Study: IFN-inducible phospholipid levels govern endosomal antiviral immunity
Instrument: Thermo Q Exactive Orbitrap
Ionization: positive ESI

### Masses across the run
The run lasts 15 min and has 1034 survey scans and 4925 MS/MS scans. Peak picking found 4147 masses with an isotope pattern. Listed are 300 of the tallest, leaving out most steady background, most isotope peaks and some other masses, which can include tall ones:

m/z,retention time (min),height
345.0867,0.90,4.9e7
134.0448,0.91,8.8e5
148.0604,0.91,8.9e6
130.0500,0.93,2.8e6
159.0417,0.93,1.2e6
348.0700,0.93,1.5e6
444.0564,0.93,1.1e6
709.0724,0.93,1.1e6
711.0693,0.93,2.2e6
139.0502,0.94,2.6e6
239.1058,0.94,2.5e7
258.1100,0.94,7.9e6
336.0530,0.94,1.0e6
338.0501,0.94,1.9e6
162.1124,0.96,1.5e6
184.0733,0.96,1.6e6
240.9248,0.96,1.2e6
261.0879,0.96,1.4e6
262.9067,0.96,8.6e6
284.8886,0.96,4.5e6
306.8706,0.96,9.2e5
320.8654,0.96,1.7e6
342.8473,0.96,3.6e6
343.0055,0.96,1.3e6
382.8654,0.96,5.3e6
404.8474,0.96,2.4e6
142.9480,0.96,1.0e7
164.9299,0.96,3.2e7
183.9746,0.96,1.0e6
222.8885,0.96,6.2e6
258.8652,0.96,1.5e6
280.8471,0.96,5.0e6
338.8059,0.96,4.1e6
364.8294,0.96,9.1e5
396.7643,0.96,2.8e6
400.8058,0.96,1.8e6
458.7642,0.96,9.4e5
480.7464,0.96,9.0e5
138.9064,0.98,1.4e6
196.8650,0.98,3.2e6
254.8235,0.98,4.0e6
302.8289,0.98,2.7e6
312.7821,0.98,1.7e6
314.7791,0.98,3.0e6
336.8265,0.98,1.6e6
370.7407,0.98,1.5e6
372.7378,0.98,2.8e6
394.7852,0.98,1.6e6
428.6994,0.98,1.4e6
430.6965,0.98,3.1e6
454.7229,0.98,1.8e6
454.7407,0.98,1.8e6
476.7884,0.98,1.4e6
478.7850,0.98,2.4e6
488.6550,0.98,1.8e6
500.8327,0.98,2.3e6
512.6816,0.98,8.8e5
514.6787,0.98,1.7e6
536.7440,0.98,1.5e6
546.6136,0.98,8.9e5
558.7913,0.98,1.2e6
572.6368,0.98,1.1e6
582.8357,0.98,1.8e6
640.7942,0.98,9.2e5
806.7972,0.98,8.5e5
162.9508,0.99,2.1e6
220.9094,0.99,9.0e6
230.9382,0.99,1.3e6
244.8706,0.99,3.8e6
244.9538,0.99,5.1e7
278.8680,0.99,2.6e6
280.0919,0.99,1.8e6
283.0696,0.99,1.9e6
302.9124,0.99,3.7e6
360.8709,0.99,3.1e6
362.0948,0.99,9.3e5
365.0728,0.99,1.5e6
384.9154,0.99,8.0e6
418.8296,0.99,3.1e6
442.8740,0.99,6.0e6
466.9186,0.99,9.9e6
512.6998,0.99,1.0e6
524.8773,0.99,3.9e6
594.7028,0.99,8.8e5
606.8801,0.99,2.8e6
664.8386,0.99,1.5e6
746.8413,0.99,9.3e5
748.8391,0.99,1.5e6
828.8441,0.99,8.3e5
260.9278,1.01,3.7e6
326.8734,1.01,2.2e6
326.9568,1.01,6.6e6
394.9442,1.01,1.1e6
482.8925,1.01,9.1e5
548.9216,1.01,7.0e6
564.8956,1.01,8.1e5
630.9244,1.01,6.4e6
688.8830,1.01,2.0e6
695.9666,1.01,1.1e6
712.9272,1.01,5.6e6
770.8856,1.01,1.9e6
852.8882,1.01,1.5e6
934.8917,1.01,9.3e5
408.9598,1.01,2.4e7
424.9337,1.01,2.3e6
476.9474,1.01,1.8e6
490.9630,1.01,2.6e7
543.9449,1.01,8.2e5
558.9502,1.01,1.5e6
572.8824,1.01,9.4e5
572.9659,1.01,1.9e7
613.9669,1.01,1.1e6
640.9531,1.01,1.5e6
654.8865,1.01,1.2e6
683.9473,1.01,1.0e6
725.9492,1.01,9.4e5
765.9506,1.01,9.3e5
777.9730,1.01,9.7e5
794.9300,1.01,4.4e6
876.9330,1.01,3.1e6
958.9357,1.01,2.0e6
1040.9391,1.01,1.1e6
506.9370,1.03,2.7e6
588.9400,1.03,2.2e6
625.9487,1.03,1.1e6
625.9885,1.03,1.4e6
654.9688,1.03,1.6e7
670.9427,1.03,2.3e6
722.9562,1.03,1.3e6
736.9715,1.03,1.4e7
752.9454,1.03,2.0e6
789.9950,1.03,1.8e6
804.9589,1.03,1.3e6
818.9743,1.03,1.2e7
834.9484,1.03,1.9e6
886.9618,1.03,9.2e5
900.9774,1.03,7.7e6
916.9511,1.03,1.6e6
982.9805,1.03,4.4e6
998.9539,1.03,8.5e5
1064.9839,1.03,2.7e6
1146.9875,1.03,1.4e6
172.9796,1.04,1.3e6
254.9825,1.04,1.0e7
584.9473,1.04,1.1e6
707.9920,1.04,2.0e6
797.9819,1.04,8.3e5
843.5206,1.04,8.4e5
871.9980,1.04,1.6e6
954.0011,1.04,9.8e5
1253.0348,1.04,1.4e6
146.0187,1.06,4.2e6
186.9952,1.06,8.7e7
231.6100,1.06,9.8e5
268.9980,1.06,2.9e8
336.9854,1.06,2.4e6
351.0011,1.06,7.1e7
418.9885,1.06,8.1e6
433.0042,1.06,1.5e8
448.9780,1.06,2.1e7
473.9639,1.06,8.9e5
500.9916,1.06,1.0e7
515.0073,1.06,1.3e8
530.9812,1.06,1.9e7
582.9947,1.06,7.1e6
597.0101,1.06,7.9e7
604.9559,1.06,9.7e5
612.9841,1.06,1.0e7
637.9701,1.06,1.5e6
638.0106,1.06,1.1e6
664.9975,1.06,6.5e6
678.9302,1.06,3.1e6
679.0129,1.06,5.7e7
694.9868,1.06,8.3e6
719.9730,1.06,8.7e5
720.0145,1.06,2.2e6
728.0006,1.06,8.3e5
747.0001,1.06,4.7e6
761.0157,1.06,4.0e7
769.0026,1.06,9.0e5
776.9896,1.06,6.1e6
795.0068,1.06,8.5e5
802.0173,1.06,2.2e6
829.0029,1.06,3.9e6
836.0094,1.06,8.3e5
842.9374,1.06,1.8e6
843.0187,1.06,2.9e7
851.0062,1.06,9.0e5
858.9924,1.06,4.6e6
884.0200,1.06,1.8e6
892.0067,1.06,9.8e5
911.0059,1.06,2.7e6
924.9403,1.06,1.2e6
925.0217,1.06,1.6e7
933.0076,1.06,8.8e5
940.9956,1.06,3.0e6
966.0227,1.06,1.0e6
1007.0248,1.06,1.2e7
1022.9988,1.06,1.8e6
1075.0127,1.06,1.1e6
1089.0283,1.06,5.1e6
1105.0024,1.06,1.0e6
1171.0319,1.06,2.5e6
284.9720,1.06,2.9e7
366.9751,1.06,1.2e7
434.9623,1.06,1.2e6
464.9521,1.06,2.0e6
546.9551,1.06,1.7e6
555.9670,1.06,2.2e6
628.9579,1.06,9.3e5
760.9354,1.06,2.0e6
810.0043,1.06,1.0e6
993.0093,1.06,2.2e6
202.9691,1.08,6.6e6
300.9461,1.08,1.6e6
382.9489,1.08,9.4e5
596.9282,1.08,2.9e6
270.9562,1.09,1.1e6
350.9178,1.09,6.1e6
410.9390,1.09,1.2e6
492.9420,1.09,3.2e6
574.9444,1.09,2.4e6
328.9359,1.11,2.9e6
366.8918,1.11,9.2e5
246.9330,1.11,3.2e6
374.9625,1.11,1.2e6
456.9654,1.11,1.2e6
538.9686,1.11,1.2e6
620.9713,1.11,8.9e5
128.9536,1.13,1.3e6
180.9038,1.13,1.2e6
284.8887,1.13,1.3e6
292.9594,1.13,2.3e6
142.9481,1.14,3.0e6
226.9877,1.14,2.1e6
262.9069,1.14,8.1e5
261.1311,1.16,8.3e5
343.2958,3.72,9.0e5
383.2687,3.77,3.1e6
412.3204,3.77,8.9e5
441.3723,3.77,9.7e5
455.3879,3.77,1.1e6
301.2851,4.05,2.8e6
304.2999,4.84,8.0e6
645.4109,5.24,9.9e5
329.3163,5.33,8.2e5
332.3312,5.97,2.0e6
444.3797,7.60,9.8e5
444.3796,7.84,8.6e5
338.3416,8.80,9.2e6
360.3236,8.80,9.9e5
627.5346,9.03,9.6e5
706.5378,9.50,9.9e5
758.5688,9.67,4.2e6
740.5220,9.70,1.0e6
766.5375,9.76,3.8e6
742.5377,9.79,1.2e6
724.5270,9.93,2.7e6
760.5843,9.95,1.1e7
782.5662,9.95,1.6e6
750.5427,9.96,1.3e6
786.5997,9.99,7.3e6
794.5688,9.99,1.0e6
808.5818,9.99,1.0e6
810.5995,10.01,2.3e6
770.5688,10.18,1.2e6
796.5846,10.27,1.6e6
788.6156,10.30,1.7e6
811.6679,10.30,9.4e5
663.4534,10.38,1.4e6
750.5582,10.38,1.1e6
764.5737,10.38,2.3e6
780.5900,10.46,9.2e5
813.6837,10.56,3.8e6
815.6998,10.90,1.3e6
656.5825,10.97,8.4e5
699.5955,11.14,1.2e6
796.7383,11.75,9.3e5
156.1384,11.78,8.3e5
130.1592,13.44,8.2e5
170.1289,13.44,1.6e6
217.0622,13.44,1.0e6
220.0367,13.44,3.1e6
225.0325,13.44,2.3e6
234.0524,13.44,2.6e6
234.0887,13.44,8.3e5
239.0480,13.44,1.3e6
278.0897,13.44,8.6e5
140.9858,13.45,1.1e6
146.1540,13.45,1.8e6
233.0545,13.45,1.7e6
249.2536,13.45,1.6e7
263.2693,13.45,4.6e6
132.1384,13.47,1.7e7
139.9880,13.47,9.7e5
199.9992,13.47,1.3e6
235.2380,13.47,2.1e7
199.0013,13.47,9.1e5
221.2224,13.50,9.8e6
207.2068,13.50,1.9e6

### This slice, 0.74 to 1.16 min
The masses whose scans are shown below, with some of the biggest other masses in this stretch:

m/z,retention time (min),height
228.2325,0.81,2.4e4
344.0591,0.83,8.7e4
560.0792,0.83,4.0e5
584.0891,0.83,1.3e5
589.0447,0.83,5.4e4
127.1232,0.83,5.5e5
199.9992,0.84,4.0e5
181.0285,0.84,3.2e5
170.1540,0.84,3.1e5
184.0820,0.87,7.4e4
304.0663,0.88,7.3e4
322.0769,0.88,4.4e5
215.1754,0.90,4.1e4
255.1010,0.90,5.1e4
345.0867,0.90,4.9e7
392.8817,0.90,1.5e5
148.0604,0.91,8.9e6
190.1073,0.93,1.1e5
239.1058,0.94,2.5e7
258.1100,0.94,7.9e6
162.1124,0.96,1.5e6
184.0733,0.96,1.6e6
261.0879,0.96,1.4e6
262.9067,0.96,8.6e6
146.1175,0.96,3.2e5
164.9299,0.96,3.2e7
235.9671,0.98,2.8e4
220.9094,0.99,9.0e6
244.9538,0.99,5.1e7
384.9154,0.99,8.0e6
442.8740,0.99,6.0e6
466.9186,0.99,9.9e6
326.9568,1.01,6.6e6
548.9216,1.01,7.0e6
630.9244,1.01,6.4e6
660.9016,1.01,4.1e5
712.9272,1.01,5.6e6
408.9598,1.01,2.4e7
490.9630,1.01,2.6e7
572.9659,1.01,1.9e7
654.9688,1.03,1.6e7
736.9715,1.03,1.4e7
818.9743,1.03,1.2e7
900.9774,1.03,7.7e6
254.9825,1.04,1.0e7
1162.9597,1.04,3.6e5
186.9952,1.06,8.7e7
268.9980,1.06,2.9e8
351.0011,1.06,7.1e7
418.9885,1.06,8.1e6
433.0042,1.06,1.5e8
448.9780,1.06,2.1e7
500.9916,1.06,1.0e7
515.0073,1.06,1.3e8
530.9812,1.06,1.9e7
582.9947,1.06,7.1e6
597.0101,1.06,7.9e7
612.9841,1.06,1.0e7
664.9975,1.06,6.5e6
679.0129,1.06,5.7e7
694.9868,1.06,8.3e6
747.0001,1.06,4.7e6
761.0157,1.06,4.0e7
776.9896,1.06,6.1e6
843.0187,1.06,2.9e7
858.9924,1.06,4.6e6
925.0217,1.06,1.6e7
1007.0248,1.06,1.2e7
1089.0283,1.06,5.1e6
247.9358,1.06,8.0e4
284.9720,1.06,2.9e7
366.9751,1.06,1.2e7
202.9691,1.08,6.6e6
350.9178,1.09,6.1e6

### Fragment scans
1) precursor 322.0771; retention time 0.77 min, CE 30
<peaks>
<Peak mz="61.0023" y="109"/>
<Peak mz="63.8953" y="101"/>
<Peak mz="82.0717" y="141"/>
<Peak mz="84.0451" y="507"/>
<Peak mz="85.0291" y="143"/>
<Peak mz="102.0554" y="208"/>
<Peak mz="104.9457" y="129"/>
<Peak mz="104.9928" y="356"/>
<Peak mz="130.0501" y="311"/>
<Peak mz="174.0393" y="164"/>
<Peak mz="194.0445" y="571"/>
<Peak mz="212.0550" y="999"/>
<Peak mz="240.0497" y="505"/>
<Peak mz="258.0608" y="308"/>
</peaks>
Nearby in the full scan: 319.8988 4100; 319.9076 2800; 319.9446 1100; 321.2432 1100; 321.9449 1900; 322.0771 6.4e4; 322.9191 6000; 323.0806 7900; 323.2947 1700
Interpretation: Ion formula C11H16NO10+; adduct and structure open. A better scan would help confirm this.

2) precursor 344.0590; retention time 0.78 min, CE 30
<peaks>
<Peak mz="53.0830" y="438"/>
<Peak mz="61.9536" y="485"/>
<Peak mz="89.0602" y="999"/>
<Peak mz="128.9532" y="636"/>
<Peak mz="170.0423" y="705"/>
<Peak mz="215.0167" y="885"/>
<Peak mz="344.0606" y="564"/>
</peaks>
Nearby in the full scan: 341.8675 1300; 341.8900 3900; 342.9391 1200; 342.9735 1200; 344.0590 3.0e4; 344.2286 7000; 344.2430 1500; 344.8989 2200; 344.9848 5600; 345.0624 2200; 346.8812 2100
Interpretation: Ion C11H15NNaO10+, likely [M+Na]+ of C11H15NO10; structure open. Confidence 0.92. Likely class: Carboxylic acids and derivatives. Another ion of the same compound would help confirm this.
Annotated peaks: m/z 89.0602 C4H9O2+ | m/z 170.0423 C5H9NNaO4+ | m/z 215.0167 C6H8NaO7+ | m/z 344.0606 C11H15NNaO10+ (precursor)

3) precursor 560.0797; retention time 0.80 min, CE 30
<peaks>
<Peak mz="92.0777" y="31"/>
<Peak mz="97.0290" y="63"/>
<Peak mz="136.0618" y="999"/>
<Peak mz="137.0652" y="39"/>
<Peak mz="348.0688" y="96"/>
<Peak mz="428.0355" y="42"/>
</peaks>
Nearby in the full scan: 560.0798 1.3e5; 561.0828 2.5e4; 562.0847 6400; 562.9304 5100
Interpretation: Adenosine 5'-diphosphoribose, Nc1ncnc2c1ncn2C1OC(COP(=O)(O)OP(=O)(O)OCC(O)C(O)C(O)C=O)C(O)C1O or a close isomer (C15H23N5O14P2, [M+H]+). Confidence 0.99. Likely class: Purine nucleotides.
Annotated peaks: m/z 97.0290 C5H5O2+
Ranked candidates for C15H23N5O14P2 [M+H]+: Adenosine 5'-diphosphoribose, Nc1ncnc2c1ncn2C1OC(COP(=O)(O)OP(=O)(O)OCC2OC(O)C(O)C2O)C(O)C1O 13% | none of these 87%

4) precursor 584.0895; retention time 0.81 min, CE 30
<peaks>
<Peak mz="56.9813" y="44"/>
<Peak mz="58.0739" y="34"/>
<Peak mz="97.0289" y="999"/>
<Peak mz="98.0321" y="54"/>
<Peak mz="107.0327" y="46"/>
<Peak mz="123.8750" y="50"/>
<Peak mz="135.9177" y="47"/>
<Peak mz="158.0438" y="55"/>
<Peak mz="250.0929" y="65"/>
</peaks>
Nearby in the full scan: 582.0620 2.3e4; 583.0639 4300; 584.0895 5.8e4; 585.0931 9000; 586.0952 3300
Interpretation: [M+NH4]+ of C15H24N2O17P2; a weak lead is Uridine diphosphate glucose, O=c1nc(O)ccn1C1OC(COP(=O)(O)OP(=O)(O)OC2OC(CO)C(O)C(O)C2O)C(O)C1O or something close to it. Confidence 0.52.
Annotated peaks: m/z 97.0289 C5H5O2+

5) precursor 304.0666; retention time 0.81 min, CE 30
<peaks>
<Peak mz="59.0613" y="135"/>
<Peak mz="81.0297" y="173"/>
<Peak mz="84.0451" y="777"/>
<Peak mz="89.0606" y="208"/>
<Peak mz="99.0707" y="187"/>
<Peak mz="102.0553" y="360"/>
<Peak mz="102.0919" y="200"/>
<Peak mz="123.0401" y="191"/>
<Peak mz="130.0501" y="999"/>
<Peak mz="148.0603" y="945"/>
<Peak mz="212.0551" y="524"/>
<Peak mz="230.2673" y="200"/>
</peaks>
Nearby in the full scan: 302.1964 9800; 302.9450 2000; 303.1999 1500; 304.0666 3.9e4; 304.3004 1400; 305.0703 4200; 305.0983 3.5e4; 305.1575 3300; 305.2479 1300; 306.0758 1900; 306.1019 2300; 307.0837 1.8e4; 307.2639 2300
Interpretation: Best ion formula, uncertain: C11H14NO9+. Confidence 0.81. Likely class: Carboxylic acids and derivatives.
Annotated peaks: m/z 84.0451 C4H6NO+ | m/z 89.0606 C4H9O2+ | m/z 102.0553 C4H8NO2+ | m/z 130.0501 C5H8NO3+ | m/z 148.0603 C5H10NO4+

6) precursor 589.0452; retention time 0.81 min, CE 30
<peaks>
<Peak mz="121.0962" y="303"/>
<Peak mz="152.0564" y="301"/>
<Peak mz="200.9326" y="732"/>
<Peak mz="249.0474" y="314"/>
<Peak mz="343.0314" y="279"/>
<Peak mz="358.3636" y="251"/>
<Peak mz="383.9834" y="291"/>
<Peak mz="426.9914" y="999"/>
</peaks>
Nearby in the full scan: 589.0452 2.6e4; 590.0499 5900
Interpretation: Comes out with scan 4, and the two masses fit one molecule, C15H24N2O17P2, as [M+NH4]+ there and [M+Na]+ here. That would make the ion C15H24N2NaO17P2+.

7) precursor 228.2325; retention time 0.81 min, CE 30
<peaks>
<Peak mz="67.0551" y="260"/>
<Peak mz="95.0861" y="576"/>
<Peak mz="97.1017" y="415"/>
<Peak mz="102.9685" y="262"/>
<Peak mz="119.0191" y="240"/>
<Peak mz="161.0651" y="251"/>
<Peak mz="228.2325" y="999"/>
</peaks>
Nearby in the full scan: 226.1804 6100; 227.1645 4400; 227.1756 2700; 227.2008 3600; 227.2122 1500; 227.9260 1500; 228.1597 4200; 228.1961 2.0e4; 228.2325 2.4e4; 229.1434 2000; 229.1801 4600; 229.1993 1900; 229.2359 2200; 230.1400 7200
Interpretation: Best ion formula, uncertain: C14H30NO+. Confidence 0.73. The spectrum may be mixed.
Annotated peaks: m/z 67.0551 C5H7+ | m/z 95.0861 C7H11+ | m/z 97.1017 C7H13+ | m/z 228.2325 C14H30NO+ (precursor)

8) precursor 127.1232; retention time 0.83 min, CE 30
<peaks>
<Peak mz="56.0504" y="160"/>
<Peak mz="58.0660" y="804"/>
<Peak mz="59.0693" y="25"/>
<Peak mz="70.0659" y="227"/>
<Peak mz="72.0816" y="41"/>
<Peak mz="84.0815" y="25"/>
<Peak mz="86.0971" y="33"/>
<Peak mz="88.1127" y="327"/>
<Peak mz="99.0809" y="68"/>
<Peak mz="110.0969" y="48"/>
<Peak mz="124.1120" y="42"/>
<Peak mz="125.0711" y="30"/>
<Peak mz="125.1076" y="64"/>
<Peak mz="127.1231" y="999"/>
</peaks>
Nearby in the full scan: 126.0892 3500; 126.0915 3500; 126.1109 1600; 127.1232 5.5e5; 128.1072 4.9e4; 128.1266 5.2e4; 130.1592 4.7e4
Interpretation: Ion C7H15N2+, likely [M+H]+ of C7H14N2; structure open. Confidence 0.71.
Annotated peaks: m/z 56.0504 C3H6N+ | m/z 58.0660 C3H8N+ | m/z 70.0659 C4H8N+ | m/z 72.0816 C4H10N+ | m/z 86.0971 C5H12N+ | m/z 88.1127 C5H14N+ | m/z 110.0969 C7H12N+ | m/z 127.1231 C7H15N2+ (precursor)

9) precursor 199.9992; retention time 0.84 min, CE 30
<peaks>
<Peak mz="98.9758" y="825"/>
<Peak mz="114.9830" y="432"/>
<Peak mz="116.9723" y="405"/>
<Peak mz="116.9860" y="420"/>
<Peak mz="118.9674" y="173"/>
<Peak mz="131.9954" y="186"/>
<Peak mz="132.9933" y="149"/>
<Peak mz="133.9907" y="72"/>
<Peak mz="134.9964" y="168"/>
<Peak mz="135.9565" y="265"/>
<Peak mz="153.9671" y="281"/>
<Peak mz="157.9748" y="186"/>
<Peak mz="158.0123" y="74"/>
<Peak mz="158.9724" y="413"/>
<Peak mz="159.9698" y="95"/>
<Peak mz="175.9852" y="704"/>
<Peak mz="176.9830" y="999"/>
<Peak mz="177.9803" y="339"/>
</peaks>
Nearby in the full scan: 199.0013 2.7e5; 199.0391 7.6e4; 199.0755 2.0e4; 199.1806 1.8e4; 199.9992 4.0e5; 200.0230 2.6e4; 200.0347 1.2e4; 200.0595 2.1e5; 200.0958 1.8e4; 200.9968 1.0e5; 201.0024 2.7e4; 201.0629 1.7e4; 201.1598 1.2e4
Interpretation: Reads as inorganic or metal-containing ion. Confidence 0.80.

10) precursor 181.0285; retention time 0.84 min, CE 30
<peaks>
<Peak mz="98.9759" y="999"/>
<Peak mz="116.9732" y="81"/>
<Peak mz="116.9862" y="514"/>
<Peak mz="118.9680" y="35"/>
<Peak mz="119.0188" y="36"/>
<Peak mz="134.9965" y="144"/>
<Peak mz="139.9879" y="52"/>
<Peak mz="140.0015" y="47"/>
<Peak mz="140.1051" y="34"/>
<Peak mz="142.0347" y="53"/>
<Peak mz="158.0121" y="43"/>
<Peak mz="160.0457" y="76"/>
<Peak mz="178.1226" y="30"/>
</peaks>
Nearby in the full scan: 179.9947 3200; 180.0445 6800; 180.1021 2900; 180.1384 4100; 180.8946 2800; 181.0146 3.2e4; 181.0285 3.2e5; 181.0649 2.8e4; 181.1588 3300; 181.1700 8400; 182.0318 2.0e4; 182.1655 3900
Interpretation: Reads as calcium adduct ion (CaC6H9N2O2+). Confidence 0.68.

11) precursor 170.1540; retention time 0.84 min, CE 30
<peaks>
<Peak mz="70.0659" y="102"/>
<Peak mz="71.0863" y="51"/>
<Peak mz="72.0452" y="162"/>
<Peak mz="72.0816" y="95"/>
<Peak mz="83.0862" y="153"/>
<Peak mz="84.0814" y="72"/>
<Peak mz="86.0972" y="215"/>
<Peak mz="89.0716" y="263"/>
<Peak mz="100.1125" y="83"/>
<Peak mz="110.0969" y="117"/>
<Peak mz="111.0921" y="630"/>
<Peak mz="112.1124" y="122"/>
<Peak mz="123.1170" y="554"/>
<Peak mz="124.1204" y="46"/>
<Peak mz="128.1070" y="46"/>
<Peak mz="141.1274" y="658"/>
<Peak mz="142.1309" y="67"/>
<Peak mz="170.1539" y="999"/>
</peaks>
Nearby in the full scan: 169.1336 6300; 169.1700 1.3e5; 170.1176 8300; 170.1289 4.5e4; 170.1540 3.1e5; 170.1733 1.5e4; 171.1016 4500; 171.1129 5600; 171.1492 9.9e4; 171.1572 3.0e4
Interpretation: Ion C10H20NO+, likely [M+H]+ of C10H19NO; structure open. Confidence 0.81.
Annotated peaks: m/z 70.0659 C4H8N+ | m/z 71.0863 C5H11+ | m/z 72.0452 C3H6NO+ | m/z 72.0816 C4H10N+ | m/z 83.0862 C6H11+ | m/z 84.0814 C5H10N+ | m/z 86.0972 C5H12N+ | m/z 100.1125 C6H14N+ | m/z 110.0969 C7H12N+ | m/z 112.1124 C7H14N+ | m/z 123.1170 C9H15+ | m/z 128.1070 C7H14NO+ | m/z 141.1274 C9H17O+ | m/z 170.1539 C10H20NO+ (precursor)

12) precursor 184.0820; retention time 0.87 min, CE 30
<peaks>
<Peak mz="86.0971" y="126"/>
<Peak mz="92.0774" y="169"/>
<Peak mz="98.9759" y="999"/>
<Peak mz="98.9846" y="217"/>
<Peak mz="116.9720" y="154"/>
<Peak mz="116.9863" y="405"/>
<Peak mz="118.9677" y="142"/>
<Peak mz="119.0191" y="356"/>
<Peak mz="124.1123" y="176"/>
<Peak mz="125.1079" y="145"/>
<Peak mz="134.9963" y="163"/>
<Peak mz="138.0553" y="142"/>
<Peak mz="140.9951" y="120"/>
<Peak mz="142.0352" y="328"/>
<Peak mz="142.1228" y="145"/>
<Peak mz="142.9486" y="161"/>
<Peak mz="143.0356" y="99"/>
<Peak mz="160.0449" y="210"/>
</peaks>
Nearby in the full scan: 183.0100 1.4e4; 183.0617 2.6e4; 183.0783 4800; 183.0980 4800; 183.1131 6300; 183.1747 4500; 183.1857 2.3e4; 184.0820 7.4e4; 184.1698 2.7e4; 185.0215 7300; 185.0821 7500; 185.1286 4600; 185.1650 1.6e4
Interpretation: Mass differences fit C3H6 to 142.0352.

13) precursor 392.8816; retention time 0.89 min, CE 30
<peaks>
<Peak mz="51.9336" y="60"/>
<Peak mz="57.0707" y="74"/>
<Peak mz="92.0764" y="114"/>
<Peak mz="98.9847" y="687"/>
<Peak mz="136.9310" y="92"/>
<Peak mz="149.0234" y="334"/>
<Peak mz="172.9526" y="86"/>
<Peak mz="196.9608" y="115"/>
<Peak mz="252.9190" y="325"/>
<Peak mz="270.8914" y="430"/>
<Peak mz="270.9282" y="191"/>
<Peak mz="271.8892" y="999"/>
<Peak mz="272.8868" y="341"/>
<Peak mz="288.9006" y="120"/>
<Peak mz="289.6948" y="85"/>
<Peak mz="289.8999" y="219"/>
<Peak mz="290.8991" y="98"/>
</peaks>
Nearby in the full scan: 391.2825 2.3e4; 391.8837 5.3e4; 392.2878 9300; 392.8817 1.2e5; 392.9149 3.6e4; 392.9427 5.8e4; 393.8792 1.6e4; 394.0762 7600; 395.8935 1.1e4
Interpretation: Reads as inorganic or metal-containing ion. Confidence 0.65.

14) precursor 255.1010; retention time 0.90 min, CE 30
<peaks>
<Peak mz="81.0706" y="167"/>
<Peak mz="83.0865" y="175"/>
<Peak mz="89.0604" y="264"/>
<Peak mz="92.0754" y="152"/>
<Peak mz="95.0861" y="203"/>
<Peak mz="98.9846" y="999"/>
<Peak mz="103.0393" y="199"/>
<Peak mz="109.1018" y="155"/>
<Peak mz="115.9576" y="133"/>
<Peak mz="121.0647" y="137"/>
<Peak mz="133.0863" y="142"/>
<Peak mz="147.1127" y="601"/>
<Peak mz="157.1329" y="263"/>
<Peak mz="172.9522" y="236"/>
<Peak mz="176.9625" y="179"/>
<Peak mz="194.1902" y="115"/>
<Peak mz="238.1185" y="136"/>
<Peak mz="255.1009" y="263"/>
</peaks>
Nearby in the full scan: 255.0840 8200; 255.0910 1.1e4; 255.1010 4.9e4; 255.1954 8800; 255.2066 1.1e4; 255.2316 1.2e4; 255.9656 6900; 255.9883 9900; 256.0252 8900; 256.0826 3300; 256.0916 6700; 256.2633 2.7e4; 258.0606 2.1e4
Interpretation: Fragments with one fitting formula: 133.0863 C6H13O3+, 109.1018 C8H13+, 103.0393 C4H7O3+, 95.0861 C7H11+, 89.0604 C4H9O2+, 81.0706 C6H9+. The spectrum may be mixed.

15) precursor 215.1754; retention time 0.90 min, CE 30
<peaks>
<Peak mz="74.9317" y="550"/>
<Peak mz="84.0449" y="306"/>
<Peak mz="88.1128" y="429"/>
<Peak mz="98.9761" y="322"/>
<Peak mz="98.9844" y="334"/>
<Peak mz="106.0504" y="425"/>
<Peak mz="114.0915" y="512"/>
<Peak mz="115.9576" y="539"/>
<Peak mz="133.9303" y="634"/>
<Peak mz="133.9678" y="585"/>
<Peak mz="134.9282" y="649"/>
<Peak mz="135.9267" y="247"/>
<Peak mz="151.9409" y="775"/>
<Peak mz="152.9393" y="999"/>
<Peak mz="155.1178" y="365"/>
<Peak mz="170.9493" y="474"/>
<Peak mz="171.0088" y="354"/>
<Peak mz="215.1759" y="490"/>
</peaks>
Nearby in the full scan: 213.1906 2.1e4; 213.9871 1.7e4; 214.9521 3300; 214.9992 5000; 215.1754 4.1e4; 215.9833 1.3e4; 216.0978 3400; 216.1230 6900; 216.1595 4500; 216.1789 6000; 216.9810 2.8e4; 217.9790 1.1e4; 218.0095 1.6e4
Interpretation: Best ion formula, uncertain: C11H23N2O2+. The call may need more than this one scan. Some main peaks are unassigned, so the spectrum may be mixed.

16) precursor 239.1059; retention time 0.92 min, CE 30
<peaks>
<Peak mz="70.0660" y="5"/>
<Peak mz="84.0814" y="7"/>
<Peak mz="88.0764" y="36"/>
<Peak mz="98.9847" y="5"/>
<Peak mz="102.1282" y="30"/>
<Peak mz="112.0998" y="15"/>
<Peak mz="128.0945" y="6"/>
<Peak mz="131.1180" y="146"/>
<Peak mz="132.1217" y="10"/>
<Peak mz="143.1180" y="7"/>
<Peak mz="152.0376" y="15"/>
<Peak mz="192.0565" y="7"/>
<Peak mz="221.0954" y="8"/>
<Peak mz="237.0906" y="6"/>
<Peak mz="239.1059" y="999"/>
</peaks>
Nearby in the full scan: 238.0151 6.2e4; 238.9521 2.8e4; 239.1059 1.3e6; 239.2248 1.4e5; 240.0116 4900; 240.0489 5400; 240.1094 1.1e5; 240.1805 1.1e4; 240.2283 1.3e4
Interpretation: [M+H]+ of C8H18N2O4S. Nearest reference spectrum 4-(2-Hydroxyethyl)-1-piperazineethanesulfonic acid, O=S(=O)([O-])CCN1CC[NH+](CCO)CC1; the fit is partial, so an isomer is as likely. (Organoheterocyclic compounds > Diazinanes).
Annotated peaks: m/z 70.0660 C4H8N+ | m/z 84.0814 C5H10N+ | m/z 88.0764 C4H10NO+ | m/z 131.1180 C6H15N2O+ | m/z 143.1180 C7H15N2O+ | m/z 152.0376 C4H10NO3S+ | m/z 221.0954 C8H17N2O3S+ | m/z 239.1059 C8H19N2O4S+ (precursor)

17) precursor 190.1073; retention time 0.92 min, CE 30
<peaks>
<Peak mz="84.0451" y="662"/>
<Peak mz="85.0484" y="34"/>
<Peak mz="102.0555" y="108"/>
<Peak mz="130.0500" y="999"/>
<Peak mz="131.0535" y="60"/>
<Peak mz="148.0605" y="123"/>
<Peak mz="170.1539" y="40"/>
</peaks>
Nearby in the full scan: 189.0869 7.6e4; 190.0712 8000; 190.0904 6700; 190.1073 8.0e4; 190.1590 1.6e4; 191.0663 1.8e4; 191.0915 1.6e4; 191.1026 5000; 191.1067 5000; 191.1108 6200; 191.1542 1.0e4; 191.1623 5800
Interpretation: Ion formula C8H16NO4+; adduct and structure open. Confidence 1.00. Likely class: Carboxylic acids and derivatives.
Annotated peaks: m/z 84.0451 C4H6NO+ | m/z 102.0555 C4H8NO2+ | m/z 130.0500 C5H8NO3+ | m/z 148.0605 C5H10NO4+

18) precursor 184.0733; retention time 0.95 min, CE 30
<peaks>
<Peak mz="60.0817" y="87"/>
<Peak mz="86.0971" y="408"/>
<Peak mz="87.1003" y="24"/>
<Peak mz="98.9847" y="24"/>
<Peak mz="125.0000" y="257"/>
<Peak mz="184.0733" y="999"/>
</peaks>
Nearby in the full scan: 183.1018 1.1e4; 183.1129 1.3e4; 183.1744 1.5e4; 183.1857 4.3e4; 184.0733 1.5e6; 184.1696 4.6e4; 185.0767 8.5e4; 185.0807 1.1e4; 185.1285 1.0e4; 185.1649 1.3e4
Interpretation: [M]+, C5H15NO4P, OP(=O)(O)OCC[N+](C)(C)C, Phosphocholine [level 2]. Class: Organonitrogen compounds.
Annotated peaks: m/z 60.0817 C3H10N+ protonated trimethylamine | m/z 86.0971 C5H12N+ | m/z 98.9847 H4O4P+ | m/z 125.0000 C2H6O4P+ | m/z 184.0733 C5H15NO4P+ (precursor)

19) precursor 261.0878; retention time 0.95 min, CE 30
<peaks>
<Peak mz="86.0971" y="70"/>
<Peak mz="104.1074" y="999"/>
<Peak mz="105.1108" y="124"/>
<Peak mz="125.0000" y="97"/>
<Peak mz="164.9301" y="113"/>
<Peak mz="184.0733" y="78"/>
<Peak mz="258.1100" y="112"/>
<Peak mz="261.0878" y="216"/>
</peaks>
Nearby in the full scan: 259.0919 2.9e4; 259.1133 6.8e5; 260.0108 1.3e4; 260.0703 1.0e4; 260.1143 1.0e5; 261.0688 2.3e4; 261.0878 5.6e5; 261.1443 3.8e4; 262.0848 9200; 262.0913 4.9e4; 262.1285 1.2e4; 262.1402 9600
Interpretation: Elutes with scan 16, and together they fit one molecule, C8H18N2O4S, as [M+H]+ there and [M+Na]+ here. [M+Na]+ of C8H18N2O4S, probably 4-(2-Hydroxyethyl)-1-piperazineethanesulfonic acid, O=S(=O)(O)CCN1CCN(CCO)CC1. Confidence 0.78. Likely class: Diazinanes. Another ion of the same compound would help confirm this.
Annotated peaks: m/z 86.0971 C5H12N+ | m/z 104.1074 C5H14NO+ | m/z 261.0878 C8H18N2NaO4S+ (precursor)

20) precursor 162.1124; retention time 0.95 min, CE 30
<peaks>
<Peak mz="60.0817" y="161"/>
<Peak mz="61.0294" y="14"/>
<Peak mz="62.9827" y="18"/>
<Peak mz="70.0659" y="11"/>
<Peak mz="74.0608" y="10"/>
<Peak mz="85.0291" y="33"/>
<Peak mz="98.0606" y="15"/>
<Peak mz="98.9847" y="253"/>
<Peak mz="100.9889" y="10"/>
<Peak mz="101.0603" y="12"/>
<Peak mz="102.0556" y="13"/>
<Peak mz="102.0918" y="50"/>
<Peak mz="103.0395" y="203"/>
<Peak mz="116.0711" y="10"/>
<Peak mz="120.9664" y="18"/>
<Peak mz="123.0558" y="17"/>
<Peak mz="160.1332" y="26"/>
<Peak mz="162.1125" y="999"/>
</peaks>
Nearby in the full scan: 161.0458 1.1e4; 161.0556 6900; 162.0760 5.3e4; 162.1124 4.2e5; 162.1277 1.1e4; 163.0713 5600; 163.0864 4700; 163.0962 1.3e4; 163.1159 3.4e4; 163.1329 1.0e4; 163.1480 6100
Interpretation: Ion formula C7H16NO3+; adduct and structure open. Confidence 0.99.
Annotated peaks: m/z 60.0817 C3H10N+ | m/z 61.0294 C2H5O2+ | m/z 70.0659 C4H8N+ | m/z 85.0291 C4H5O2+ | m/z 98.0606 C5H8NO+ | m/z 101.0603 C5H9O2+ | m/z 102.0556 C4H8NO2+ | m/z 102.0918 C5H12NO+ | m/z 103.0395 C4H7O3+ | m/z 162.1125 C7H16NO3+ (precursor)

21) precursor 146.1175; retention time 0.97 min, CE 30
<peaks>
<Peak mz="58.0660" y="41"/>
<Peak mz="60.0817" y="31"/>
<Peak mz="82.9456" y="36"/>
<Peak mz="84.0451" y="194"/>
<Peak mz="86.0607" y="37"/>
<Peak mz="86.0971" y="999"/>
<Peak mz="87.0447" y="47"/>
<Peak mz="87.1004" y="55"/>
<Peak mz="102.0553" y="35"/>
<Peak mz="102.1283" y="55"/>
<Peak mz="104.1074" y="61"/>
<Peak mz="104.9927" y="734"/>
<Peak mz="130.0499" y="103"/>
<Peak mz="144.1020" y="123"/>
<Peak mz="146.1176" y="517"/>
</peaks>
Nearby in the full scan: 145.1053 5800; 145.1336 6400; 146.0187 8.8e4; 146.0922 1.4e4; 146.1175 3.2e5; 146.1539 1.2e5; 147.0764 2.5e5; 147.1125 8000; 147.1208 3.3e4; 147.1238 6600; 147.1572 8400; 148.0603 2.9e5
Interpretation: Ion formula C7H16NO2+; adduct and structure open. Confidence 0.91.
Annotated peaks: m/z 58.0660 C3H8N+ | m/z 84.0451 C4H6NO+ | m/z 86.0971 C5H12N+ | m/z 87.0447 C4H7O2+ | m/z 102.1283 C6H16N+ | m/z 104.1074 C5H14NO+ | m/z 146.1176 C7H16NO2+ (precursor)

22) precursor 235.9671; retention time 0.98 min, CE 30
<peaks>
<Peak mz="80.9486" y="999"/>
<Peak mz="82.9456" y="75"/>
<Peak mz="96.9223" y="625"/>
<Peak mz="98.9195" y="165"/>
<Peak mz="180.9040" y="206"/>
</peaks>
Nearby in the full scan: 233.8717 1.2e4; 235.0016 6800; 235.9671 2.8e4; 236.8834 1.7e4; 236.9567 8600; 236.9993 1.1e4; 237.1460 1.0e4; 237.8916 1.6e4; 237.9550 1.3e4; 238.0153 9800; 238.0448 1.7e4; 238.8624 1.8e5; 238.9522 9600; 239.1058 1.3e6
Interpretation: Reads as inorganic or metal-containing ion. Confidence 0.65.

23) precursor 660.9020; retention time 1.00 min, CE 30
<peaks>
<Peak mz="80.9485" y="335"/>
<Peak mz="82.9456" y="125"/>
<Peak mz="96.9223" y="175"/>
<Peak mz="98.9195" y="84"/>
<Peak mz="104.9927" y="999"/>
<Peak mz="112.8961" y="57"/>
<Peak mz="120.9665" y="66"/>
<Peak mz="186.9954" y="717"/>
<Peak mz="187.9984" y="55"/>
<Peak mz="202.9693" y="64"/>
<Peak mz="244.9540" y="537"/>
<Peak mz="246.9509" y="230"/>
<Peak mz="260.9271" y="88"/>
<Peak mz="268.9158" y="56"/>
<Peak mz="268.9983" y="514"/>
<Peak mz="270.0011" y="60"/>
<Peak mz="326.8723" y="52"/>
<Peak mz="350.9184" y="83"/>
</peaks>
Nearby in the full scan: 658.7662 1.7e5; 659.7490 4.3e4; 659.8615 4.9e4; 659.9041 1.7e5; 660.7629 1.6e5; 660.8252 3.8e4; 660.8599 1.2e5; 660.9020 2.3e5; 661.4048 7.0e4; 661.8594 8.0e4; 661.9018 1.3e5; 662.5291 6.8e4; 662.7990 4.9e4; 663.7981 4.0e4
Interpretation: Reads as inorganic or metal-containing ion. Confidence 0.65. The spectrum may be mixed.

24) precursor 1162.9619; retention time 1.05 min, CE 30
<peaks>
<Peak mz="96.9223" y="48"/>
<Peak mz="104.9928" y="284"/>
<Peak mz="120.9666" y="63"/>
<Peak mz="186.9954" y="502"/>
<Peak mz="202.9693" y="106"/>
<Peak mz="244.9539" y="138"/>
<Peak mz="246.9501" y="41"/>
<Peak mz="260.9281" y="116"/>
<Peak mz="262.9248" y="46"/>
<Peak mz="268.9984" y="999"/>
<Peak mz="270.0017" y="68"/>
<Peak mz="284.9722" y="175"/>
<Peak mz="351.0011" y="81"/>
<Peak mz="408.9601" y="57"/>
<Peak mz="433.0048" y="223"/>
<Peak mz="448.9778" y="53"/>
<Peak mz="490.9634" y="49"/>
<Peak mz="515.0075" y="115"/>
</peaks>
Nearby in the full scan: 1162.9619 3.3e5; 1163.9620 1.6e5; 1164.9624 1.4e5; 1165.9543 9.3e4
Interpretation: Reads as salt cluster ion (C24H39O28ClPNa14+). Confidence 0.81.

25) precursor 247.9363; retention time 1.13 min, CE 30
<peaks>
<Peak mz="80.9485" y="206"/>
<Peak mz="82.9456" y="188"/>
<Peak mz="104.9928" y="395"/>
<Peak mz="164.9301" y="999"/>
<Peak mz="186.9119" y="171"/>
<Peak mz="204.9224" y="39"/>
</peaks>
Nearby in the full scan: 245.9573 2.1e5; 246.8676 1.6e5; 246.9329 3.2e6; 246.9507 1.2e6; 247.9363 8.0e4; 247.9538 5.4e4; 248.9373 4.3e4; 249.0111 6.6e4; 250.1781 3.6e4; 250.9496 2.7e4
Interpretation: Reads as inorganic or metal-containing ion. Confidence 0.65.

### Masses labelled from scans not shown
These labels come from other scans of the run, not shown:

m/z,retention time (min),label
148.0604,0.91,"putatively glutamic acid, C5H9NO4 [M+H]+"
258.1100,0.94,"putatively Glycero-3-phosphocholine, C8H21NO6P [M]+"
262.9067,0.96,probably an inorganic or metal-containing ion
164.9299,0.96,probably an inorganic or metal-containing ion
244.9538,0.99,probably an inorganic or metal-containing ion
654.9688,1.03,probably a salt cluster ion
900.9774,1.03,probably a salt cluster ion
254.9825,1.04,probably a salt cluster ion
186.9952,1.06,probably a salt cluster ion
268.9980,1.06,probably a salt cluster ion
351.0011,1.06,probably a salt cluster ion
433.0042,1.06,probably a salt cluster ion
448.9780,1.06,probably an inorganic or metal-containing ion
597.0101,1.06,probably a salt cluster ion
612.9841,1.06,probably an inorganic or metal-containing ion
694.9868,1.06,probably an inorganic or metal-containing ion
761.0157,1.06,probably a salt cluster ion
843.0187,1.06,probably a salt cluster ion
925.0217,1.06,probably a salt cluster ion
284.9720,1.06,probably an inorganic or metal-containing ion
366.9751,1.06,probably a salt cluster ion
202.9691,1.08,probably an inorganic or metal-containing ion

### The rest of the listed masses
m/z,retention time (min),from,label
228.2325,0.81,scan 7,tentatively C14H30NO+ (the spectrum may be mixed)
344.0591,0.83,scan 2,probably C11H15NO10 [M+Na]+
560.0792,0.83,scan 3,"Adenosine 5'-diphosphoribose or an isomer, C15H23N5O14P2 [M+H]+"
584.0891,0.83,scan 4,"tentatively Uridine diphosphate glucose or an isomer, C15H24N2O17P2 [M+NH4]+"
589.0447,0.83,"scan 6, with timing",probably [M+Na]+ of the molecule that gives 584.0891 (tentatively Uridine diphosphate glucose or an isomer)
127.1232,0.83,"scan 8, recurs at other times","probably C7H14N2 [M+H]+ (perhaps background, or a peak's tail)"
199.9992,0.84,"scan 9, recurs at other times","probably an inorganic or metal-containing ion (perhaps background, or a peak's tail)"
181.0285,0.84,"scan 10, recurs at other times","probably a calcium adduct ion (perhaps background, or a peak's tail)"
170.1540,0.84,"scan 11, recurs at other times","probably C10H19NO [M+H]+ (perhaps background, or a peak's tail)"
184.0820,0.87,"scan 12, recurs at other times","unassigned (perhaps background, or a peak's tail)"
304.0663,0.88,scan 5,tentatively C11H14NO9+
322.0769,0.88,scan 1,probably C11H16NO10+
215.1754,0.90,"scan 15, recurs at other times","tentatively C11H23N2O2+ (the spectrum may be mixed) (perhaps background, or a peak's tail)"
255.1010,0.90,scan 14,unassigned
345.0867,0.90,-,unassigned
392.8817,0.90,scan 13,probably an inorganic or metal-containing ion
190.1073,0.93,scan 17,C8H16NO4+
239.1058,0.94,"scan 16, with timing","probably [M+H]+ of the molecule that gives 261.0879 (C8H18N2O4S), usually a lab contaminant"
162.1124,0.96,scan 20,C7H16NO3+
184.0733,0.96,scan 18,"putatively Phosphocholine, C5H15NO4P [M]+"
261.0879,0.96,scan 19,"likely 4-(2-Hydroxyethyl)-1-piperazineethanesulfonic acid, C8H18N2O4S [M+Na]+, usually a lab contaminant"
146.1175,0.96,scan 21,C7H16NO2+
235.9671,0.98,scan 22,probably an inorganic or metal-containing ion
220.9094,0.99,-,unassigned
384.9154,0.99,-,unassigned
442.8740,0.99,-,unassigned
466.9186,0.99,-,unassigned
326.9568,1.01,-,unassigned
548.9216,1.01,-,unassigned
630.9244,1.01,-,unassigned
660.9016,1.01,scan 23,probably an inorganic or metal-containing ion
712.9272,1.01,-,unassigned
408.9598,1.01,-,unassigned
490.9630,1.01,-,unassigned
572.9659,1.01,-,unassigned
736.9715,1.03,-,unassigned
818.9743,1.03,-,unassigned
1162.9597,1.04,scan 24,probably a salt cluster ion
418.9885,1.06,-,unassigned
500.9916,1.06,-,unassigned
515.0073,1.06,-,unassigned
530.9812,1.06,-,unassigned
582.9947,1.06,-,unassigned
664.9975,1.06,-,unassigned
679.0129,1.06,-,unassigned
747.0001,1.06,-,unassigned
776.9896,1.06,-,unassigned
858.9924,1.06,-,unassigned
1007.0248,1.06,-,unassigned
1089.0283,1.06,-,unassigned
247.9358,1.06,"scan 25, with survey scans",probably an isotope peak of 246.9330
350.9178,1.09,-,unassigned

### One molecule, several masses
- At 0.83 min, 2 masses probably come from one molecule, tentatively Uridine diphosphate glucose or an isomer (C15H24N2O17P2): 584.0891 [M+NH4]+ and 589.0447 [M+Na]+.
- At 0.96 min, 2 masses probably come from one molecule, likely 4-(2-Hydroxyethyl)-1-piperazineethanesulfonic acid (C8H18N2O4S), usually a lab contaminant: 261.0879 [M+Na]+ and 239.1058 [M+H]+.